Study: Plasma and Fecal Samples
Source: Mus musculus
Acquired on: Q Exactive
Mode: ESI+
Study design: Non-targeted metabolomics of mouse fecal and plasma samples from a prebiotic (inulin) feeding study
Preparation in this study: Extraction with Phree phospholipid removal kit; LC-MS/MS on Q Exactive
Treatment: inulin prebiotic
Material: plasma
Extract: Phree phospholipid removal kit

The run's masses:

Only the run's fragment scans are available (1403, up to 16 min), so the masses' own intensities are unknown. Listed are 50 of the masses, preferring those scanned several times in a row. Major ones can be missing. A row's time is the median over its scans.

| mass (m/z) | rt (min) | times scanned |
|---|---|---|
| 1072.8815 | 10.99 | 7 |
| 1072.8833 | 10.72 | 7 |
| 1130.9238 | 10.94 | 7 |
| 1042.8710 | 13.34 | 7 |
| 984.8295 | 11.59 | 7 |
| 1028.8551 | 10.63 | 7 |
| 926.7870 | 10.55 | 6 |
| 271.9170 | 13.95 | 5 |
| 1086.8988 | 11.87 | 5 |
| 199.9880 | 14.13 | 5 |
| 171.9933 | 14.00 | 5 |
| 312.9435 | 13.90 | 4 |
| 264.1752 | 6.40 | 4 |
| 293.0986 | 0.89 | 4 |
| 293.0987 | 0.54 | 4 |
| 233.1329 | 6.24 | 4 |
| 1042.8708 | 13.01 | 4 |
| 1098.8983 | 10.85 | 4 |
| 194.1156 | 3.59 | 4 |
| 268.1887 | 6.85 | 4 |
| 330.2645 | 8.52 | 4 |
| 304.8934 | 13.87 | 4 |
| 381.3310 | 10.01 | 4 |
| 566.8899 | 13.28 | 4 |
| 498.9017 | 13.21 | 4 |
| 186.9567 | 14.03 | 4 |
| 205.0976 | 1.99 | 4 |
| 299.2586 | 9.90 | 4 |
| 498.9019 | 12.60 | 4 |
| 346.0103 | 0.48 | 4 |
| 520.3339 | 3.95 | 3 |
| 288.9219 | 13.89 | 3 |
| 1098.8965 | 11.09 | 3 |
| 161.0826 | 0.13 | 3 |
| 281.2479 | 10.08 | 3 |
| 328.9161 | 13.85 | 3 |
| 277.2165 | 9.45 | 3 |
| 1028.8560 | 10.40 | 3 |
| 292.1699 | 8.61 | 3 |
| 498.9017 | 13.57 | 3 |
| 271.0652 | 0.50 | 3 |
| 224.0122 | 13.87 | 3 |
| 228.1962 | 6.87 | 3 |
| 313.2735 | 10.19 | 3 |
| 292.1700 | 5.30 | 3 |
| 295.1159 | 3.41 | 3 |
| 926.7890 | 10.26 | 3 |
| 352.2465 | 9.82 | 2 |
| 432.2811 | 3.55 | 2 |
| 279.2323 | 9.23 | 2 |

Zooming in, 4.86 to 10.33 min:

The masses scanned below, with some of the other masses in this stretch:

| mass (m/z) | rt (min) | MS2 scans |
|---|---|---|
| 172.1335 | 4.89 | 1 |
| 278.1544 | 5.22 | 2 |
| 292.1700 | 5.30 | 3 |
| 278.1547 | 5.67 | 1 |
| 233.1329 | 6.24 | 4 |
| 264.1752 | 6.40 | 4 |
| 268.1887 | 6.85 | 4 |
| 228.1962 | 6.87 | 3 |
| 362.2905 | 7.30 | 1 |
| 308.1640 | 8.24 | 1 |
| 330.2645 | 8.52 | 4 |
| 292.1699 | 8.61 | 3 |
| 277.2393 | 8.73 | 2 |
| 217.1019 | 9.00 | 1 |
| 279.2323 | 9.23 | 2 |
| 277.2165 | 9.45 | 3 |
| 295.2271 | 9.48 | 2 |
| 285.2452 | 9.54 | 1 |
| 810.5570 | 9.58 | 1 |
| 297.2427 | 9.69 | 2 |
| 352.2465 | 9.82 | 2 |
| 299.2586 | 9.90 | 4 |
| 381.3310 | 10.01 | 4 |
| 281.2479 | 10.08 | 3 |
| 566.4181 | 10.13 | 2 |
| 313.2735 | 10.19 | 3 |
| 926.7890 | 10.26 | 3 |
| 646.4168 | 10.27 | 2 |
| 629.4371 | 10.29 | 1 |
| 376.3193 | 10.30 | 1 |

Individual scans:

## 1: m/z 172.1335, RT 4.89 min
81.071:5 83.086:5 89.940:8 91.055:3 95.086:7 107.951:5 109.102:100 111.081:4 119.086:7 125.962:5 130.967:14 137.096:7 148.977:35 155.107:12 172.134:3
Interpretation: Likely formula C9H14O2 ([M+NH4]+, ion C9H18NO2+). (p = 0.80).
Peak formulas, by exact mass:
- 81.071: C6H9+
- 83.086: C6H11+
- 95.086: C7H11+
- 109.102: C8H13+
- 111.081: C7H11O+
- 119.086: C9H11+
- 137.096: C9H13O+
- 155.107: C9H15O2+
- 172.134: C9H18NO2+ precursor

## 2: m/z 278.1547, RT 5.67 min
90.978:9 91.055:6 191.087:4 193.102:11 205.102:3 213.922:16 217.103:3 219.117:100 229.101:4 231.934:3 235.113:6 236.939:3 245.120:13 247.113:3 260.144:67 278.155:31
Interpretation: Likely formula C19H19NO ([M+H]+, ion C19H20NO+). (p = 0.82).
Peak formulas, by exact mass:
- 91.055: C7H7+
- 191.087: C15H11+
- 193.102: C15H13+
- 219.117: C17H15+
- 235.113: C17H15O+
- 245.120: C18H15N+•
- 260.144: C19H18N+
- 278.155: C19H20NO+ precursor

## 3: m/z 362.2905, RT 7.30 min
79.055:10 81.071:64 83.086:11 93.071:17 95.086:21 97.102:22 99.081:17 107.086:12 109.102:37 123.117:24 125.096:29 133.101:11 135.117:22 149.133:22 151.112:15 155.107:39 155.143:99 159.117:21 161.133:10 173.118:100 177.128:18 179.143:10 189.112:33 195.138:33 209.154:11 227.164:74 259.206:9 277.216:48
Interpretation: A weak lead: FA 19:1;O3, C19H36O5, [M+NH4]+. (p = 0.69).
Peak formulas, by exact mass:
- 79.055: C6H7+
- 81.071: C6H9+
- 83.086: C6H11+
- 93.071: C7H9+
- 95.086: C7H11+
- 97.102: C7H13+
- 99.081: C6H11O+
- 107.086: C8H11+
- 109.102: C8H13+
- 123.117: C9H15+
- 125.096: C8H13O+
- 133.101: C10H13+
- 135.117: C10H15+
- 149.133: C11H17+
- 151.112: C10H15O+
- 155.107: C9H15O2+
- 155.143: C10H19O+
- 159.117: C12H15+
- 161.133: C12H17+
- 173.118: C9H17O3+
- 177.128: C12H17O+
- 179.143: C12H19O+
- 189.112: C9H17O4+
- 195.138: C12H19O2+
- 259.206: C18H27O+
- 277.216: C18H29O2+

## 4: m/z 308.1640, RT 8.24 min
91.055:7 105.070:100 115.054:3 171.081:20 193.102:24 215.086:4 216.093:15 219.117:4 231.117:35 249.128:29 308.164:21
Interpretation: Ion formula probably C20H22NO2+. (p = 0.67).
Peak formulas, by exact mass:
- 91.055: C7H7+
- 105.070: C8H9+
- 171.081: C12H11O+
- 193.102: C15H13+
- 216.093: C17H12+•
- 231.117: C18H15+
- 249.128: C18H17O+
- 308.164: C20H22NO2+ precursor

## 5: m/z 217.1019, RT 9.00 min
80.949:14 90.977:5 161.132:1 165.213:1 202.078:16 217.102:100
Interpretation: Ion formula probably C17H13+.

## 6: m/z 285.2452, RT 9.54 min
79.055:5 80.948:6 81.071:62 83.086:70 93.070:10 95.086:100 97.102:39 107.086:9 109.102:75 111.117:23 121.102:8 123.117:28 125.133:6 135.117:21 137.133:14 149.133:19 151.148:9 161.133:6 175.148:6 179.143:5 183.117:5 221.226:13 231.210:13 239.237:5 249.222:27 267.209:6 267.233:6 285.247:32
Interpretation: Fragments with one fitting formula: 83.086 C6H11+, 81.071 C6H9+, 79.055 C6H7+.

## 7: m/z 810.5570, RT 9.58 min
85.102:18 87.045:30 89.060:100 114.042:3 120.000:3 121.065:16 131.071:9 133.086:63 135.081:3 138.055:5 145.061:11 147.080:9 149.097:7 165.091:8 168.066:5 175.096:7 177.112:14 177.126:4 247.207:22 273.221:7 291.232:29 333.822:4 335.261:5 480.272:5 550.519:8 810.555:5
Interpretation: [M+NH4]+ of C41H76O14; a weak lead is CCCCCCCCCc1ccc(OCCOCCOCCOCCOCCOCCOCCOCCOCCOCCOCCOCCOCCO)cc1 or something close to it. (p = 0.52).
Structure candidates for C41H76O14 [M+NH4]+, most likely first:
- CCCCCCCCCc1ccc(OCCOCCOCCOCCOCCOCCOCCOCCOCCOCCOCCOCCOCCO)cc1: 0.23
- CCCCCCC(C)(C)c1ccc(OCCOCCOCCOCCOCCOCCOCCOCCOCCOCCOCCOCCOCCO)cc1: 0.05
- CCC(C)CCC(CC)c1ccc(OCCOCCOCCOCCOCCOCCOCCOCCOCCOCCOCCOCCOCCO)cc1: 0.05
- CCCCCC(C)(CC)c1ccc(OCCOCCOCCOCCOCCOCCOCCOCCOCCOCCOCCOCCOCCO)cc1: 0.03
- not listed: 0.64
Peak formulas, by exact mass:
- 85.102: C6H13+
- 87.045: C4H7O2+
- 89.060: C4H9O2+
- 121.065: C8H9O+
- 131.071: C6H11O3+
- 133.086: C6H13O3+
- 147.080: C10H11O+
- 149.097: C10H13O+
- 165.091: C10H13O2+
- 168.066: C8H10NO3+
- 175.096: C8H15O4+
- 177.112: C8H17O4+
- 247.207: C17H27O+
- 273.221: C19H29O+
- 291.232: C19H31O2+
- 550.519: C35H68NO3+
- 810.555: C41H80NO14+ precursor

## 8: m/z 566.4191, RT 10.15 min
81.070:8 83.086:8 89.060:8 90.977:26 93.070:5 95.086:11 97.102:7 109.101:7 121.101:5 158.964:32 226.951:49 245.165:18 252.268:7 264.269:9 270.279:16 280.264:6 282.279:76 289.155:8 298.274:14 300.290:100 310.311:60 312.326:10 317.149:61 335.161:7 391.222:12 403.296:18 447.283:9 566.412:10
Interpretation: Fragments with one fitting formula: 121.101 C9H13+, 109.101 C8H13+, 95.086 C7H11+, 93.070 C7H9+, 89.060 C4H9O2+, 83.086 C6H11+, 81.070 C6H9+.

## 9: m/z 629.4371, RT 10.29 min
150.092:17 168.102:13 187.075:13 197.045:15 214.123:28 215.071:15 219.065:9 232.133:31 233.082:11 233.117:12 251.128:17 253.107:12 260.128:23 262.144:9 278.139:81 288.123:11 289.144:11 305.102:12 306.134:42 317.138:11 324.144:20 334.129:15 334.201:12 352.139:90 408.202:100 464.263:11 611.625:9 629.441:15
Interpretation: Ion formula probably C36H62NaO7+. This scan alone may not settle the call. Some main peaks are unassigned, so the spectrum may be mixed.

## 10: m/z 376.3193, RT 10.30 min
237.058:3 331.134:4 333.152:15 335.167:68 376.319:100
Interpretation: Composition C22H43NNaO2+; not identified further. Another ion of the same compound would help confirm this.

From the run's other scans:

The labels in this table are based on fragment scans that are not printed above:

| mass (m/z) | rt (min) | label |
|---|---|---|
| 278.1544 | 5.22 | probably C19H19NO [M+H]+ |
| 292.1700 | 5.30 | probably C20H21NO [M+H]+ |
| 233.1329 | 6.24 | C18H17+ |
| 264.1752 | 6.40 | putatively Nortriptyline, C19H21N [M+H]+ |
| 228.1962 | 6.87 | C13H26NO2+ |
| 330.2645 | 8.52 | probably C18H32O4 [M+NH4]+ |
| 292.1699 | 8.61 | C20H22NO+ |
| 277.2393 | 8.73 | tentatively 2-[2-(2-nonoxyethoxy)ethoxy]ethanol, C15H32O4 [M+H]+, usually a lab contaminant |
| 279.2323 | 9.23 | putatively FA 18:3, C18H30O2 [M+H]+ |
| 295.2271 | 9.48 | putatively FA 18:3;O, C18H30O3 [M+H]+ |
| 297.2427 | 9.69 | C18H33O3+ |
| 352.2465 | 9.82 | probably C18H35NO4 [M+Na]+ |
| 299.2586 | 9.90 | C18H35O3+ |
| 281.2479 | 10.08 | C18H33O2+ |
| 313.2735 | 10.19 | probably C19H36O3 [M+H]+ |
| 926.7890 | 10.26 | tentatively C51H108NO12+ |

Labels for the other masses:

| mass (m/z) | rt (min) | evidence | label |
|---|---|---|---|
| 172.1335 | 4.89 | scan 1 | probably C9H14O2 [M+NH4]+ |
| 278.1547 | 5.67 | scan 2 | probably C19H19NO [M+H]+ |
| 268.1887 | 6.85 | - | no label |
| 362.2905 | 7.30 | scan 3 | tentatively FA 19:1;O3, C19H36O5 [M+NH4]+ |
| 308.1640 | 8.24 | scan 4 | tentatively C20H22NO2+ |
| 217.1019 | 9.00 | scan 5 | tentatively C17H13+ |
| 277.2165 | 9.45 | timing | probably [M+H-H2O]+ of the molecule that gives 295.2271 (putatively FA 18:3;O) |
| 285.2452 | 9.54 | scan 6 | no label |
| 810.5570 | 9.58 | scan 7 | tentatively CCCCCCCCCc1ccc(OCCOCCOCCOCCOCCOCCOCCOCCOCCOCCOCCOCCOCCO)cc1 or an isomer, C41H76O14 [M+NH4]+, usually a lab contaminant |
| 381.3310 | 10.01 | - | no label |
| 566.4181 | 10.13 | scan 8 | no label |
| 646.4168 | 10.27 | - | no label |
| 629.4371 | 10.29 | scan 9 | tentatively C36H62NaO7+ (the spectrum may be mixed) |
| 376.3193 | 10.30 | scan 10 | probably C22H43NNaO2+ |

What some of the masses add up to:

- At 9.48 min, 2 masses probably come from one molecule, putatively FA 18:3;O (C18H30O3): 295.2271 [M+H]+ and 277.2165 [M+H-H2O]+.